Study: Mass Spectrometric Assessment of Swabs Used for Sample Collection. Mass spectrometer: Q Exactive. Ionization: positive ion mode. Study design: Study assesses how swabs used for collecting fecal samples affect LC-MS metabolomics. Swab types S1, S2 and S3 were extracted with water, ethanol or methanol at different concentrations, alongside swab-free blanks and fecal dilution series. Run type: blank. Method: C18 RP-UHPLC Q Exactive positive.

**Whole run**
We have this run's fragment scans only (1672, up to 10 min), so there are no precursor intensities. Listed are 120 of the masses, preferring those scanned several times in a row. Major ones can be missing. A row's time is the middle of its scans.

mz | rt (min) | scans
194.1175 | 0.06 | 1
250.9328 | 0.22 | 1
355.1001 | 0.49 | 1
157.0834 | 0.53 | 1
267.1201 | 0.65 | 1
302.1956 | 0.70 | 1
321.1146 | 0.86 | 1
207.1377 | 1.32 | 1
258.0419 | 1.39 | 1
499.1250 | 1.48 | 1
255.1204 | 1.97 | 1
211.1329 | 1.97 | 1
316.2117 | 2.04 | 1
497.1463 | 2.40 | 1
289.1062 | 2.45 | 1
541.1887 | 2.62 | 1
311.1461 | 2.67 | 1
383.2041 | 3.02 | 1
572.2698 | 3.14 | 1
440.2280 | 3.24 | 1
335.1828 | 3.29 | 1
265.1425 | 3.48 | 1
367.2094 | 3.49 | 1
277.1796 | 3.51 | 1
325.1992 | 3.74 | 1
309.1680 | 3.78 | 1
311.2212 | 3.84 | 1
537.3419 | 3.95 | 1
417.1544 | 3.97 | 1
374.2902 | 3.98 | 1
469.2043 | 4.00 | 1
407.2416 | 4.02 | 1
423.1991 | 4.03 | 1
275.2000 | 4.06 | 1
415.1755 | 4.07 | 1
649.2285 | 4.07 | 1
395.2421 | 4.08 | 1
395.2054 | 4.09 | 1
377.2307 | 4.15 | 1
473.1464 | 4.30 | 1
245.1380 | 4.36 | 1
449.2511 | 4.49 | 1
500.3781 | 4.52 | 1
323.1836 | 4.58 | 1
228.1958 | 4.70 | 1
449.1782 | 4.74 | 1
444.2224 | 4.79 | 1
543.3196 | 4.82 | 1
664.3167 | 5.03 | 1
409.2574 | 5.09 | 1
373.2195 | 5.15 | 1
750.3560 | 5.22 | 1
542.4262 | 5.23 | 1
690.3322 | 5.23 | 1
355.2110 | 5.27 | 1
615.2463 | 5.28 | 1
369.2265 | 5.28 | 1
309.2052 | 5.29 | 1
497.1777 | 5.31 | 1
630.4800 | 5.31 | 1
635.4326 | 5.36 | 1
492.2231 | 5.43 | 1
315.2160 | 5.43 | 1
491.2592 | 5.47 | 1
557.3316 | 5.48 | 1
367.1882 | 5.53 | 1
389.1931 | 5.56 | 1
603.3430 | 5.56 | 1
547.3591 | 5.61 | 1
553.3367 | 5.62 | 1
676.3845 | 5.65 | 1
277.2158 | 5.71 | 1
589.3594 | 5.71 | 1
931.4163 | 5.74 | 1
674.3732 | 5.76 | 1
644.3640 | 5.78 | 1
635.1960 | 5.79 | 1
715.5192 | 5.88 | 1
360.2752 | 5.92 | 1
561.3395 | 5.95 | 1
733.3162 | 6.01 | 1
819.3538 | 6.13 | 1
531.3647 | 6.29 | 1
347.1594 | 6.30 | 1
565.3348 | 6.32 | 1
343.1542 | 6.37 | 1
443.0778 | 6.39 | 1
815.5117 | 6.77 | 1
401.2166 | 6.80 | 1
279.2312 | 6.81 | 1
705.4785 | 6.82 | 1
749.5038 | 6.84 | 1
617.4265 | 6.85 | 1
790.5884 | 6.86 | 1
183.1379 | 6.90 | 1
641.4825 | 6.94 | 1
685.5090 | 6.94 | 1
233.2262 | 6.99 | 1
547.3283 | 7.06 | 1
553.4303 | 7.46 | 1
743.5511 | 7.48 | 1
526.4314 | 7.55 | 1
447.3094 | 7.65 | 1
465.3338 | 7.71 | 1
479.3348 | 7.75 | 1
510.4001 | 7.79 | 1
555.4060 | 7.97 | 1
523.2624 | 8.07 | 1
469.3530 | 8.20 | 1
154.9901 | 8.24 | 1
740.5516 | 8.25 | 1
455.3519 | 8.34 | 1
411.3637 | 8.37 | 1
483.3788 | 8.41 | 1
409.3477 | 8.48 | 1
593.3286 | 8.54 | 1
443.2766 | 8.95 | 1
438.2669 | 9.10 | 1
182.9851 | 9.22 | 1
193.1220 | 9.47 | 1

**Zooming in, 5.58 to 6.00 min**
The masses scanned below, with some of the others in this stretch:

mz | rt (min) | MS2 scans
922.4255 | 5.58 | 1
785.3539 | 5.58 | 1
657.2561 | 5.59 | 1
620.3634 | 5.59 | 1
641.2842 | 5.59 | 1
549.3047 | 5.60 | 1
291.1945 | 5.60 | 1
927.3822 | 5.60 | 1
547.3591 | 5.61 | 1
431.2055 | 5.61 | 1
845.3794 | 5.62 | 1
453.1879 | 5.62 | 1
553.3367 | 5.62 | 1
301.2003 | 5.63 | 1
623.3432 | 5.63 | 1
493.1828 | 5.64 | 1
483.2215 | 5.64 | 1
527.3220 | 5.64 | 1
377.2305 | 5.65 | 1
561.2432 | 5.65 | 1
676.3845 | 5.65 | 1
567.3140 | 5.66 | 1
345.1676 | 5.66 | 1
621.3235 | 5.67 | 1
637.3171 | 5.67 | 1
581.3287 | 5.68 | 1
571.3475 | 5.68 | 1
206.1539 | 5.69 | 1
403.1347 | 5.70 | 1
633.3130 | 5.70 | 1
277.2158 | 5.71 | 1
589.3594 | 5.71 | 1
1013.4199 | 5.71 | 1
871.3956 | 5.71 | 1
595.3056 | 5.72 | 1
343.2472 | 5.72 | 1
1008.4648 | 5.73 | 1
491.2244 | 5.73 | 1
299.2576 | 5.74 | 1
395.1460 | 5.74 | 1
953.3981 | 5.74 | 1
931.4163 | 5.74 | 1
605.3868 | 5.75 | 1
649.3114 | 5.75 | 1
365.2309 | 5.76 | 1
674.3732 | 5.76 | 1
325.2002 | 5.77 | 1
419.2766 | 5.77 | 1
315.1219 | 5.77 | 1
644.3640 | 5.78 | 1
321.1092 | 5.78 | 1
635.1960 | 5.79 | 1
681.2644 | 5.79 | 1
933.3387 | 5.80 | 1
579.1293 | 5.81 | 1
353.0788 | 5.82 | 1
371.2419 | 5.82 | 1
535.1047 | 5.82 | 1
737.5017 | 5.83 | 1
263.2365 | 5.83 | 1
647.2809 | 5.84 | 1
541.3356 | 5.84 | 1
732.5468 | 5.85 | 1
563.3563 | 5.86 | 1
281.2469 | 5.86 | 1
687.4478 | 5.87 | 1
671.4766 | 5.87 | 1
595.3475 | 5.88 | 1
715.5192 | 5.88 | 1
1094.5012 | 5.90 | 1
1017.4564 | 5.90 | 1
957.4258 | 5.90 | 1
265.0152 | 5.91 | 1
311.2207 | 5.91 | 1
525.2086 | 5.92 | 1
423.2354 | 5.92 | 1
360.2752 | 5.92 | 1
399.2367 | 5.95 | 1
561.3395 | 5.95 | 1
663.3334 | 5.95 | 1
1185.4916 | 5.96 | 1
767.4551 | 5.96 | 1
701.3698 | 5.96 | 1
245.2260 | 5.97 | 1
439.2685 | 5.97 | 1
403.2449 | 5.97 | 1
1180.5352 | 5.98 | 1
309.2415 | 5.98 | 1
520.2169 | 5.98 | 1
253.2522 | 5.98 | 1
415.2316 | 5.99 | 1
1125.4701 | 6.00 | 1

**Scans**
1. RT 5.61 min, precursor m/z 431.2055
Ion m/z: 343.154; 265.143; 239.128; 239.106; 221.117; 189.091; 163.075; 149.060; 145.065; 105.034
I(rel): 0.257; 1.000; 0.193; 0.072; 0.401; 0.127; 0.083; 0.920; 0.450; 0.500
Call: Ion formula probably C24H31O7+. This scan alone may not settle the call.
Fragment ions: 105.034 C7H5O+; 145.065 C10H9O+; 149.060 C9H9O2+; 163.075 C10H11O2+; 189.091 C12H13O2+; 221.117 C13H17O3+; 239.106 C16H15O2+; 239.128 C13H19O4+; 265.143 C15H21O4+; 343.154 C20H23O5+

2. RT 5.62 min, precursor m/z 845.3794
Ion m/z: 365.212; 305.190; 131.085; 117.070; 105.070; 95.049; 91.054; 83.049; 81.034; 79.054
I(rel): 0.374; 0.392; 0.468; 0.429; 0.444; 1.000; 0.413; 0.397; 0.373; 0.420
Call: Low-mass fragments fit 131.085 C10H11+, 117.070 C9H9+, 105.070 C8H9+, 95.049 C6H7O+, 91.054 C7H7+, 83.049 C5H7O+, 81.034 C5H5O+, 79.054 C6H7+. Formula: undetermined. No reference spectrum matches.

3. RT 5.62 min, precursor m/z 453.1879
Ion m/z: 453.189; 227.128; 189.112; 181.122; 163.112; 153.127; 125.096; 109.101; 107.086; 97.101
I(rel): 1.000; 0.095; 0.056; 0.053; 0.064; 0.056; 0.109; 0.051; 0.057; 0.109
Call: Low-mass fragments fit 163.112 C11H15O+, 153.127 C10H17O+, 125.096 C8H13O+, 109.101 C8H13+, 107.086 C8H11+, 97.101 C7H13+. Candidate ion formulas, none certain: C19H34O10P+ 0.42; C24H30NaO7+ 0.13. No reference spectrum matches. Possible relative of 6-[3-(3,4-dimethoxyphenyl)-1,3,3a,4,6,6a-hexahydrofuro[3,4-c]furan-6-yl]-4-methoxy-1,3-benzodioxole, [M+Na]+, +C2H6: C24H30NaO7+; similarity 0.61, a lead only.

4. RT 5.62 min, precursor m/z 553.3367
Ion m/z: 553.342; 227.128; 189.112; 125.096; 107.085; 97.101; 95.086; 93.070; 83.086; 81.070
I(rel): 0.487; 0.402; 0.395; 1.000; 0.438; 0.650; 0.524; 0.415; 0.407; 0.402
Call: Candidate ion formulas, none certain: C30H49O9+ 0.86. Assuming C30H49O9+: assigned product ions: 227.128 C12H19O4+, 189.112 C9H17O4+, 125.096 C8H13O+, 107.085 C8H11+, 97.101 C7H13+, 95.086 C7H11+, 93.070 C7H9+, 83.086 C6H11+, 81.070 C6H9+. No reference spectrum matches.

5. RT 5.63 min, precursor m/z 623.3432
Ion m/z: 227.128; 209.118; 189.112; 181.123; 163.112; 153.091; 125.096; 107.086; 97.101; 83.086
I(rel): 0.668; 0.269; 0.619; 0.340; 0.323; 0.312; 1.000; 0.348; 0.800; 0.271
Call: Low-mass fragments fit 163.112 C11H15O+, 125.096 C8H13O+, 107.086 C8H11+, 97.101 C7H13+, 83.086 C6H11+. Candidate ion formulas, none certain: C33H51O11+ 0.38. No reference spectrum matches.

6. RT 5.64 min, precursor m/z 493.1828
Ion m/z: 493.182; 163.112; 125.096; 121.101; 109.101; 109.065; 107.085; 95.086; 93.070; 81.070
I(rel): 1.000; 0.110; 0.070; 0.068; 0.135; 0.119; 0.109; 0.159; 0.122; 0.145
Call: Likely formula C26H30O8 ([M+Na]+, ion C26H30NaO8+).
Fragment ions: 81.070 C6H9+; 93.070 C7H9+; 95.086 C7H11+; 107.085 C8H11+; 109.065 C7H9O+; 109.101 C8H13+; 121.101 C9H13+; 125.096 C8H13O+; 163.112 C11H15O+; 493.182 C26H30NaO8+ precursor

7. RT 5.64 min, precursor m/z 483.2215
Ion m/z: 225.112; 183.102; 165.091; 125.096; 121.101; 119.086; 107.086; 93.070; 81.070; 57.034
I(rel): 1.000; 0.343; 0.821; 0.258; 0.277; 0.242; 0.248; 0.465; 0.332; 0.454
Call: Ion formula probably C22H36NaO10+. Another ion of the same compound would help confirm this.
Fragment ions: 57.034 C3H5O+; 81.070 C6H9+; 93.070 C7H9+; 107.086 C8H11+; 119.086 C9H11+; 121.101 C9H13+; 125.096 C8H13O+; 165.091 C10H13O2+; 183.102 C10H15O3+; 225.112 C12H17O4+

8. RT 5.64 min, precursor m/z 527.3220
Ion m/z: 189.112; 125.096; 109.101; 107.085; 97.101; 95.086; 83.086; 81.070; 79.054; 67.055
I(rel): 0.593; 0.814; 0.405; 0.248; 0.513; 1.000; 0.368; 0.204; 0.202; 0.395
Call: Low-mass fragments fit 125.096 C8H13O+, 109.101 C8H13+, 107.085 C8H11+, 97.101 C7H13+, 95.086 C7H11+, 83.086 C6H11+, 81.070 C6H9+, 79.054 C6H7+, 67.055 C5H7+. Candidate ion formulas, none certain: C28H47O9+ 0.46. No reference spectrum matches.

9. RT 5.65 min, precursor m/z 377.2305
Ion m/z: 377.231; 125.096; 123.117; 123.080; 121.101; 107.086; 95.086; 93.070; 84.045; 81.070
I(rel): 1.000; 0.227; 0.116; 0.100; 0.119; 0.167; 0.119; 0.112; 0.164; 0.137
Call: Ion formula probably C22H33O5+. This scan alone may not settle the call.
Fragment ions: 81.070 C6H9+; 93.070 C7H9+; 95.086 C7H11+; 107.086 C8H11+; 121.101 C9H13+; 123.080 C8H11O+; 123.117 C9H15+; 125.096 C8H13O+; 377.231 C22H33O5+ precursor

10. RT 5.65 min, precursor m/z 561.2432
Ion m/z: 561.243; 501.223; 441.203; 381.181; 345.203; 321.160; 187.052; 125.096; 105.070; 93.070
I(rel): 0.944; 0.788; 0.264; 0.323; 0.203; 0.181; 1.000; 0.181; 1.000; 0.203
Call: Losses from the precursor: C2H4O2 to 501.223, C6H12O6 to 381.181. Low-mass fragments fit 125.096 C8H13O+, 105.070 C8H9+, 93.070 C7H9+. Candidate ion formulas, none certain: C24H43NaO11P+ 0.08. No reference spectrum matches.

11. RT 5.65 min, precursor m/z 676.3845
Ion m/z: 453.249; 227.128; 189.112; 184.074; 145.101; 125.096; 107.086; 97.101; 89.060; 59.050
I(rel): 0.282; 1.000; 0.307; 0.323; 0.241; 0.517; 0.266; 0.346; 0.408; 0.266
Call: Low-mass fragments fit 145.101 C11H13+, 125.096 C8H13O+, 107.086 C8H11+, 97.101 C7H13+, 89.060 C4H9O2+, 59.050 C3H7O+. Candidate ion formulas, none certain: C40H54NO8+ 0.41. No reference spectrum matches.

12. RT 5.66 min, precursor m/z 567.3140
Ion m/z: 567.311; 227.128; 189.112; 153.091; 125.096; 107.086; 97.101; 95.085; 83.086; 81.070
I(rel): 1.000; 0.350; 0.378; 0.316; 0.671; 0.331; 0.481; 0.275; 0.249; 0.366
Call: Ion formula probably C28H48NaO10+. Another ion of the same compound would help confirm this.
Fragment ions: 81.070 C6H9+; 83.086 C6H11+; 95.085 C7H11+; 97.101 C7H13+; 107.086 C8H11+; 125.096 C8H13O+; 153.091 C9H13O2+; 189.112 C9H17O4+; 227.128 C12H19O4+; 567.311 C28H48NaO10+ precursor

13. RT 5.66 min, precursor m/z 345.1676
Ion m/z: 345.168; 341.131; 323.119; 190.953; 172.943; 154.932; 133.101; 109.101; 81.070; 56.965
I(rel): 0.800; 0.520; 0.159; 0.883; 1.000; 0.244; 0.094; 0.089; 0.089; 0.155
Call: Ion formula probably C18H26NaO5+. This scan alone may not settle the call. Some main peaks are unassigned, so the spectrum may be mixed.

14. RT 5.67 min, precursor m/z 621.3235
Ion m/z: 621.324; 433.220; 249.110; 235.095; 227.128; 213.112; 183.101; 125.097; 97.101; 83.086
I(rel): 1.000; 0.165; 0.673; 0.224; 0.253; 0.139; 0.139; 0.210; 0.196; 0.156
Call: Low-mass fragments fit 125.097 C8H13O+, 97.101 C7H13+, 83.086 C6H11+. Candidate ion formulas, none certain: C31H50NaO11+ 0.28. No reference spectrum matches.

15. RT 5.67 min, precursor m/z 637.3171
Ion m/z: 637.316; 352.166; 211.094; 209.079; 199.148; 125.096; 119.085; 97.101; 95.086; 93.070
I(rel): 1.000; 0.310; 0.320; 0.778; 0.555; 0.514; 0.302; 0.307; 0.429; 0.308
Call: Low-mass fragments fit 125.096 C8H13O+, 119.085 C9H11+, 97.101 C7H13+, 95.086 C7H11+, 93.070 C7H9+. Formula: undetermined. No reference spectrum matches.

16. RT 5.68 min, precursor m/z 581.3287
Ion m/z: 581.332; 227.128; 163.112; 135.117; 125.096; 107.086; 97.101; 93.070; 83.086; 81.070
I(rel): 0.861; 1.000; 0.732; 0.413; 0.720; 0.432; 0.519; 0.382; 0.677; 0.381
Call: Low-mass fragments fit 163.112 C11H15O+, 135.117 C10H15+, 125.096 C8H13O+, 107.086 C8H11+, 97.101 C7H13+, 93.070 C7H9+, 83.086 C6H11+, 81.070 C6H9+. Candidate ion formulas, none certain: C26H49N2O12+ 0.13. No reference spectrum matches.

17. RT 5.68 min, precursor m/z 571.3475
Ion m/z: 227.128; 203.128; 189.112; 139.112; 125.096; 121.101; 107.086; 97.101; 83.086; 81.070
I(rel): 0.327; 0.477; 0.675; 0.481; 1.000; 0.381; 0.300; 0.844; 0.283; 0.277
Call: Formula only (level 4): ion C30H51O10+; adduct uncertain.
Fragment ions: 81.070 C6H9+; 83.086 C6H11+; 97.101 C7H13+; 107.086 C8H11+; 121.101 C9H13+; 125.096 C8H13O+; 139.112 C9H15O+; 189.112 C9H17O4+; 203.128 C10H19O4+; 227.128 C12H19O4+

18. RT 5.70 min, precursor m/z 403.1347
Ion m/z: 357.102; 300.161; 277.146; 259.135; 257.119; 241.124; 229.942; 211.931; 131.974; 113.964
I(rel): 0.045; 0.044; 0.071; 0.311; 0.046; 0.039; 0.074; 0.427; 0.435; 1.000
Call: Probably not a sample metabolite as such: iron adduct ion, FeC16H31N2O4S+.

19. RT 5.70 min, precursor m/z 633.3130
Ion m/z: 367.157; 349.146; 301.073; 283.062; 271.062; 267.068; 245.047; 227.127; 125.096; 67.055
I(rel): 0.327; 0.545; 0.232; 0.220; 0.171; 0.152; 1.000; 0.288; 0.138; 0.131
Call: Low-mass fragments fit 125.096 C8H13O+, 67.055 C5H7+. Formula: undetermined. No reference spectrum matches.

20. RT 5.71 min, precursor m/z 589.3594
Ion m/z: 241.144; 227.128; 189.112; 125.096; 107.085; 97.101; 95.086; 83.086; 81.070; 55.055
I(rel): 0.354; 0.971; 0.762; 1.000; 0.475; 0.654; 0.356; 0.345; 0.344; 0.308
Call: Low-mass fragments fit 125.096 C8H13O+, 107.085 C8H11+, 97.101 C7H13+, 95.086 C7H11+, 83.086 C6H11+, 81.070 C6H9+, 55.055 C4H7+. Candidate ion formulas, none certain: C30H53O11+ 0.27; C31H49N4O7+ 0.10. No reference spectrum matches.

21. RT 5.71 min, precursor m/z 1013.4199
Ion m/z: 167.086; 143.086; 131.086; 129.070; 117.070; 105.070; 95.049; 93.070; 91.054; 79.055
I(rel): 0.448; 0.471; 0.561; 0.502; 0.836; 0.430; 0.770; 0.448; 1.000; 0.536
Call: Low-mass fragments fit 143.086 C11H11+, 131.086 C10H11+, 129.070 C10H9+, 117.070 C9H9+, 105.070 C8H9+, 95.049 C6H7O+, 93.070 C7H9+, 91.054 C7H7+, 79.055 C6H7+. Formula: undetermined. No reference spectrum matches.

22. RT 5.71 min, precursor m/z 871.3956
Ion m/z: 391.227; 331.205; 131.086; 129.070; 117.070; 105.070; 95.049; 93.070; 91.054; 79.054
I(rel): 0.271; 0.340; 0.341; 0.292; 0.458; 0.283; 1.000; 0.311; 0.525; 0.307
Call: Low-mass fragments fit 131.086 C10H11+, 129.070 C10H9+, 117.070 C9H9+, 105.070 C8H9+, 95.049 C6H7O+, 93.070 C7H9+, 91.054 C7H7+, 79.054 C6H7+. Formula: undetermined. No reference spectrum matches.

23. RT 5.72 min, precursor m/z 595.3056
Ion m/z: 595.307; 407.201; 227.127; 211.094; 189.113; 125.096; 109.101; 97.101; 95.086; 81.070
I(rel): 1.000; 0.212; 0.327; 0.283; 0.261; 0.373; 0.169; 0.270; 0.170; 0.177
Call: Low-mass fragments fit 125.096 C8H13O+, 109.101 C8H13+, 97.101 C7H13+, 95.086 C7H11+, 81.070 C6H9+. Formula: undetermined. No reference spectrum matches.

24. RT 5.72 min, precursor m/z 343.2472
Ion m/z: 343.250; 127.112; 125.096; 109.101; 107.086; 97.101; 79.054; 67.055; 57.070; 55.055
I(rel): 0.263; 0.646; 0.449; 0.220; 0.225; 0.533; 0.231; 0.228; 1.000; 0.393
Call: Ion formula probably C19H35O5+.
Fragment ions: 55.055 C4H7+; 57.070 C4H9+; 67.055 C5H7+; 79.054 C6H7+; 97.101 C7H13+; 107.086 C8H11+; 109.101 C8H13+; 125.096 C8H13O+; 127.112 C8H15O+; 343.250 C19H35O5+ precursor

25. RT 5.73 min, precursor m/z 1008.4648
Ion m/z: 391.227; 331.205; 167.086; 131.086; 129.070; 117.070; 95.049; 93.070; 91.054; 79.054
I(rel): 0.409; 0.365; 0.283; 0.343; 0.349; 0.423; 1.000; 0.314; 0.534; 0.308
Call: Low-mass fragments fit 131.086 C10H11+, 129.070 C10H9+, 117.070 C9H9+, 95.049 C6H7O+, 93.070 C7H9+, 91.054 C7H7+, 79.054 C6H7+. Formula: undetermined. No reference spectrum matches.

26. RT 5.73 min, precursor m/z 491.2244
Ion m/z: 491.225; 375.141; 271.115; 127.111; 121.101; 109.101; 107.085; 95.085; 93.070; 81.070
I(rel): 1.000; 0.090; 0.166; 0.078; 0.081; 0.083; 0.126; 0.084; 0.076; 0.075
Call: Likely formula C24H36O9 ([M+Na]+, ion C24H36NaO9+). This scan alone may not settle the call.
Fragment ions: 81.070 C6H9+; 93.070 C7H9+; 95.085 C7H11+; 107.085 C8H11+; 109.101 C8H13+; 121.101 C9H13+; 127.111 C8H15O+; 271.115 C11H20NaO6+; 375.141 C18H24NaO7+; 491.225 C24H36NaO9+ precursor

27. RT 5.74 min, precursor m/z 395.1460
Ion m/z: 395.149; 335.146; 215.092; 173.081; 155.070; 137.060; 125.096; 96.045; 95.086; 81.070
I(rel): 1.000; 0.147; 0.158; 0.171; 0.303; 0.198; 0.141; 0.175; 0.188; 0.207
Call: Low-mass fragments fit 155.070 C8H11O3+, 125.096 C8H13O+, 96.045 C5H6NO+, 95.086 C7H11+, 81.070 C6H9+. Candidate ion formulas, none certain: C18H23N2O8+ 0.09. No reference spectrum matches. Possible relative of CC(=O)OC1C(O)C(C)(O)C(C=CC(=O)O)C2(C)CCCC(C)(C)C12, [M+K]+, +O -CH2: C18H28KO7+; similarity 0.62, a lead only.

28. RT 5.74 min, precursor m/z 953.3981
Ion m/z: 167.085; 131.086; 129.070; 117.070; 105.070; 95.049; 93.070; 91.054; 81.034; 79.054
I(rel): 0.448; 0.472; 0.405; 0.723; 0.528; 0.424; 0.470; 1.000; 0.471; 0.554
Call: Low-mass fragments fit 131.086 C10H11+, 129.070 C10H9+, 117.070 C9H9+, 105.070 C8H9+, 95.049 C6H7O+, 93.070 C7H9+, 91.054 C7H7+, 81.034 C5H5O+, 79.054 C6H7+. Formula: undetermined. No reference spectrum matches.

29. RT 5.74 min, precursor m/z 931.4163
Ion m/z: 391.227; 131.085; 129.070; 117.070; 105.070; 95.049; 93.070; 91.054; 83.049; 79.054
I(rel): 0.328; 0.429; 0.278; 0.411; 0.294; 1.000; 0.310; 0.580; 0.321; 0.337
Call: Low-mass fragments fit 131.085 C10H11+, 129.070 C10H9+, 117.070 C9H9+, 105.070 C8H9+, 95.049 C6H7O+, 93.070 C7H9+, 91.054 C7H7+, 83.049 C5H7O+, 79.054 C6H7+. Formula: undetermined. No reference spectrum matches.

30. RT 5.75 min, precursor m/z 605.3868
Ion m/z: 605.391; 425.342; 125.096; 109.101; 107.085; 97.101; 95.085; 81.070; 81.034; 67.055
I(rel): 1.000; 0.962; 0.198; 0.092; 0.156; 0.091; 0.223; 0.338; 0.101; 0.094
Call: Low-mass fragments fit 125.096 C8H13O+, 109.101 C8H13+, 107.085 C8H11+, 97.101 C7H13+, 95.085 C7H11+, 81.070 C6H9+, 81.034 C5H5O+, 67.055 C5H7+. Candidate ion formulas, none certain: C31H57O11+ 0.30. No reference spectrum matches.

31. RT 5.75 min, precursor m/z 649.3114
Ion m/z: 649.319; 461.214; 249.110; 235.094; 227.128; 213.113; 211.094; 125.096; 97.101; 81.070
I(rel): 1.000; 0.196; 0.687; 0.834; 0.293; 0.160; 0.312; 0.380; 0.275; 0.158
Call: Low-mass fragments fit 125.096 C8H13O+, 97.101 C7H13+, 81.070 C6H9+. Formula: undetermined. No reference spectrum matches.

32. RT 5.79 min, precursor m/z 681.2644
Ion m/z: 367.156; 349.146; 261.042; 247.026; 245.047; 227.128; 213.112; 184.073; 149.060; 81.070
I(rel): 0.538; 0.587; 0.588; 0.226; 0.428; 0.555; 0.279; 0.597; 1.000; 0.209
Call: Low-mass fragments fit 81.070 C6H9+. Candidate ion formulas, none certain: C35H41N2O12+ 0.16. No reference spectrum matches.

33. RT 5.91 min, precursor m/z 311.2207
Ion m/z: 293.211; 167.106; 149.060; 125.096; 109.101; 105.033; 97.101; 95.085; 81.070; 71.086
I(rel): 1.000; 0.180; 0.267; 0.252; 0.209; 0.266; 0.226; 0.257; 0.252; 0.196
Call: Level 3: related to FA 18:2;O, with +O -H2 (+13.9793 Da). (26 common, 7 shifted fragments) That gives C18H30O4 ([M+H]+). The link is tentative.
Fragment ions: 71.086 C5H11+; 81.070 C6H9+; 95.085 C7H11+; 97.101 C7H13+; 105.033 C7H5O+; 109.101 C8H13+; 125.096 C8H13O+; 149.060 C9H9O2+; 167.106 C10H15O2+; 293.211 C18H29O3+

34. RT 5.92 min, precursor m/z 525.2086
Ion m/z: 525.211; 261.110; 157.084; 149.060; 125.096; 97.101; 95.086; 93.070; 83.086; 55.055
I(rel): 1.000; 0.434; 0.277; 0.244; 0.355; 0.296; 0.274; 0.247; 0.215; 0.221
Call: Likely formula C27H34O9 ([M+Na]+, ion C27H34NaO9+).
Fragment ions: 55.055 C4H7+; 83.086 C6H11+; 93.070 C7H9+; 95.086 C7H11+; 97.101 C7H13+; 125.096 C8H13O+; 149.060 C9H9O2+; 157.084 C6H14NaO3+; 261.110 C13H18NaO4+; 525.211 C27H34NaO9+ precursor

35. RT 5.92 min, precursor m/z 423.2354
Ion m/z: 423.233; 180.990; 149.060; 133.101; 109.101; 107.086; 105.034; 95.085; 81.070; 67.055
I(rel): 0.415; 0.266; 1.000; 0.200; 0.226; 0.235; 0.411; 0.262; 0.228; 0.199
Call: Low-mass fragments fit 133.101 C10H13+, 109.101 C8H13+, 107.086 C8H11+, 95.085 C7H11+, 81.070 C6H9+, 67.055 C5H7+. Candidate ion formulas, none certain: C21H36NaO7+ 0.10. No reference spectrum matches.

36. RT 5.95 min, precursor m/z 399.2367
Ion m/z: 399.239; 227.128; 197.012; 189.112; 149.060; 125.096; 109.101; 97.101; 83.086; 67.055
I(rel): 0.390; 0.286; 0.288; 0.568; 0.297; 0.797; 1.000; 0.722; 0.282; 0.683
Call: Ion formula probably C21H35O7+. Possibly formed in the source.
Fragment ions: 67.055 C5H7+; 83.086 C6H11+; 97.101 C7H13+; 109.101 C8H13+; 125.096 C8H13O+; 149.060 C9H9O2+; 189.112 C9H17O4+; 227.128 C12H19O4+; 399.239 C21H35O7+ precursor

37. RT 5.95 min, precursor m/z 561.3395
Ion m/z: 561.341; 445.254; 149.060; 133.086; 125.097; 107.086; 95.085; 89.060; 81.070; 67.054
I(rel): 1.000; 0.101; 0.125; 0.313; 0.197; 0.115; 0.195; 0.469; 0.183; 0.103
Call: Ion formula probably C30H50NaO8+. This spectrum alone may not be enough to confirm it.
Fragment ions: 67.054 C5H7+; 81.070 C6H9+; 95.085 C7H11+; 107.086 C8H11+; 125.097 C8H13O+; 149.060 C9H9O2+; 445.254 C24H38NaO6+; 561.341 C30H50NaO8+ precursor

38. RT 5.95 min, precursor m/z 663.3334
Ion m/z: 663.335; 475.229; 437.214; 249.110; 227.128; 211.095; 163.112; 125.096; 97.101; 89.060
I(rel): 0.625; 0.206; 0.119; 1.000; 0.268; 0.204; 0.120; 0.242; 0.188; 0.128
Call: Low-mass fragments fit 163.112 C11H15O+, 125.096 C8H13O+, 97.101 C7H13+, 89.060 C4H9O2+. Candidate ion formulas, none certain: C33H52NaO12+ 0.25. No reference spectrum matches.

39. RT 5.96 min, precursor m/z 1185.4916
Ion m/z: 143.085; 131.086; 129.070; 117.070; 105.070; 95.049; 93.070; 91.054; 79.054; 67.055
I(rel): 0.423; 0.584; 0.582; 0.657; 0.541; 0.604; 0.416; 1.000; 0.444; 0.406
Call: Low-mass fragments fit 143.085 C11H11+, 131.086 C10H11+, 129.070 C10H9+, 117.070 C9H9+, 105.070 C8H9+, 95.049 C6H7O+, 93.070 C7H9+, 91.054 C7H7+, 79.054 C6H7+, 67.055 C5H7+. Formula: undetermined. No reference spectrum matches.

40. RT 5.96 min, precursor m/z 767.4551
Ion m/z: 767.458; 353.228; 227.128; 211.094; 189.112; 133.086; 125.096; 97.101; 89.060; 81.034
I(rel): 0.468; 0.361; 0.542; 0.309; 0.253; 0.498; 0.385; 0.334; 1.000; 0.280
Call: Ion formula probably C39H68NaO13+. Another ion of the same compound would help confirm this.
Fragment ions: 81.034 C5H5O+; 89.060 C4H9O2+; 97.101 C7H13+; 125.096 C8H13O+; 133.086 C6H13O3+; 189.112 C9H17O4+; 211.094 C9H16NaO4+; 227.128 C12H19O4+; 767.458 C39H68NaO13+ precursor

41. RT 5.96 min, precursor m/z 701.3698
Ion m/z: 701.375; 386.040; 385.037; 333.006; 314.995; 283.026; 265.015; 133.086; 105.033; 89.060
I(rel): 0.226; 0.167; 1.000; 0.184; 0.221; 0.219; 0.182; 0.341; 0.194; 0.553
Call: Low-mass fragments fit 133.086 C6H13O3+, 89.060 C4H9O2+. Formula: undetermined. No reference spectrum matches.

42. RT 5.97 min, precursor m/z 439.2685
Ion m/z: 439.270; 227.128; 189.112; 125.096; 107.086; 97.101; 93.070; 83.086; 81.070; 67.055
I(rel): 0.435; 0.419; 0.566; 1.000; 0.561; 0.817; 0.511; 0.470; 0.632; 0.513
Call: Ion formula probably C24H39O7+.
Fragment ions: 67.055 C5H7+; 81.070 C6H9+; 83.086 C6H11+; 93.070 C7H9+; 97.101 C7H13+; 107.086 C8H11+; 125.096 C8H13O+; 189.112 C9H17O4+; 227.128 C12H19O4+; 439.270 C24H39O7+ precursor

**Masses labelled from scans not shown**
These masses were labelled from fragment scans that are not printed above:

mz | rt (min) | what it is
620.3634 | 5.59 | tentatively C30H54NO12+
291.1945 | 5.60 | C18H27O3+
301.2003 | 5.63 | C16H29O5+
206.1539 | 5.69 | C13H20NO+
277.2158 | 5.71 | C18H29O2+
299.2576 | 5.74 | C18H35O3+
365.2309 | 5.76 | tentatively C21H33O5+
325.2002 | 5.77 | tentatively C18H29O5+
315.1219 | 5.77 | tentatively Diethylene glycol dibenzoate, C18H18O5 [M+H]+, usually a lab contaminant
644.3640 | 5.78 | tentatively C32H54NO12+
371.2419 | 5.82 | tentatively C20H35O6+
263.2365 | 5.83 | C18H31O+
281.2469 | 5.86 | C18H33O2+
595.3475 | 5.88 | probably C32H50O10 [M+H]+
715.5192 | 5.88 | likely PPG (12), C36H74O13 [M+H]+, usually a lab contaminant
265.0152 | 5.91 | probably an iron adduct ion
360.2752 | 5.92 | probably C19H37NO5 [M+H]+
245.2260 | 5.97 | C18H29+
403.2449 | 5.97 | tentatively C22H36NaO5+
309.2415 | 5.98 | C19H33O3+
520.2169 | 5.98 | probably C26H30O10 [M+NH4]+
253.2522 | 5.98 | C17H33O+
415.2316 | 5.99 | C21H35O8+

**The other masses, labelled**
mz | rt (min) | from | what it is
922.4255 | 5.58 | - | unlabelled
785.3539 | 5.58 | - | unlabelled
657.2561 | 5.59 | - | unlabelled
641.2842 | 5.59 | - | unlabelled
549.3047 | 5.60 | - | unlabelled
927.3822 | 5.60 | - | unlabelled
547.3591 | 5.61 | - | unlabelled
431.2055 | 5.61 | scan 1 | tentatively C24H31O7+
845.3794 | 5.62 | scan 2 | unlabelled
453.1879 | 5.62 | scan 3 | unlabelled
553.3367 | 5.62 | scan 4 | unlabelled
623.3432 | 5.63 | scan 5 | unlabelled
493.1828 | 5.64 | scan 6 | probably C26H30O8 [M+Na]+
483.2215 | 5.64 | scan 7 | tentatively C22H36NaO10+
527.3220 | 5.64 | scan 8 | unlabelled
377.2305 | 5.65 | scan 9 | tentatively C22H33O5+
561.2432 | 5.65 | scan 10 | unlabelled
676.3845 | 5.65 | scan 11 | unlabelled
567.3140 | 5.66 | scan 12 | tentatively C28H48NaO10+
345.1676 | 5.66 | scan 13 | tentatively C18H26NaO5+ (the spectrum may be mixed)
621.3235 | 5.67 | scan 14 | unlabelled
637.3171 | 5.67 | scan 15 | unlabelled
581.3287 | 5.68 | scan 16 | unlabelled
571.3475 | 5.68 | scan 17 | C30H51O10+
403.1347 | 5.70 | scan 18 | probably an iron adduct ion
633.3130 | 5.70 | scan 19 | unlabelled
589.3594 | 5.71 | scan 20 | unlabelled
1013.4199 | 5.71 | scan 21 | unlabelled
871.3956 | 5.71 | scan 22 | unlabelled
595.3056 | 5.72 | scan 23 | unlabelled
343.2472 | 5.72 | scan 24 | tentatively C19H35O5+
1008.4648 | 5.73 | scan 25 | unlabelled
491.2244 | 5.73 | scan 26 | probably C24H36O9 [M+Na]+
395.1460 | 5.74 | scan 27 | unlabelled
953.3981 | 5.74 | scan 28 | unlabelled
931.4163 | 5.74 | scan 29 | unlabelled
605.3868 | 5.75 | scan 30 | unlabelled
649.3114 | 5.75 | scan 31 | unlabelled
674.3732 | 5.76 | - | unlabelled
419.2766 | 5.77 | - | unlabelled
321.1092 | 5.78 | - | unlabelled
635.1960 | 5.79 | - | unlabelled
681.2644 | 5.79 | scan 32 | unlabelled
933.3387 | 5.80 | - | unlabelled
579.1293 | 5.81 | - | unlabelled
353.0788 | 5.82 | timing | probably [M+K]+ of the molecule that gives 315.1219 (tentatively Diethylene glycol dibenzoate), usually a lab contaminant
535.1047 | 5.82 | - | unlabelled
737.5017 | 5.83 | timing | probably [M+Na]+ of the molecule that gives 715.5192 (likely PPG (12)), usually a lab contaminant
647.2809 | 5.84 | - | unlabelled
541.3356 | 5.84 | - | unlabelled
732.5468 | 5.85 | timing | probably [M+NH4]+ of the molecule that gives 715.5192 (likely PPG (12)), usually a lab contaminant
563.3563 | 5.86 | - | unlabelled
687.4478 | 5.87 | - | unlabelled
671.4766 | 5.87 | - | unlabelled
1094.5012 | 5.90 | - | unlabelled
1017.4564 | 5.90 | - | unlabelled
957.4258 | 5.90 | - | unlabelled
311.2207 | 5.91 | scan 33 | probably C18H30O4 [M+H]+
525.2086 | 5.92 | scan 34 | probably C27H34O9 [M+Na]+
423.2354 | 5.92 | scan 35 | unlabelled
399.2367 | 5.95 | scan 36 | tentatively C21H35O7+
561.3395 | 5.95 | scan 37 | tentatively C30H50NaO8+
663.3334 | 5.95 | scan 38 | unlabelled
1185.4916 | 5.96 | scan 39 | unlabelled
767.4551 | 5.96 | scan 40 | tentatively C39H68NaO13+
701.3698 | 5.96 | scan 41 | unlabelled
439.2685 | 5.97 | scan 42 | tentatively C24H39O7+
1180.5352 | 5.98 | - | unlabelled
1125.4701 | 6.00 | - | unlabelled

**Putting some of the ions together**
- At 5.77 min, 2 masses probably come from one molecule, tentatively Diethylene glycol dibenzoate (C18H18O5), usually a lab contaminant: 315.1219 [M+H]+ and 353.0788 [M+K]+.
- At 5.88 min, 3 masses probably come from one molecule, likely PPG (12) (C36H74O13), usually a lab contaminant: 715.5192 [M+H]+, 737.5017 [M+Na]+ and 732.5468 [M+NH4]+.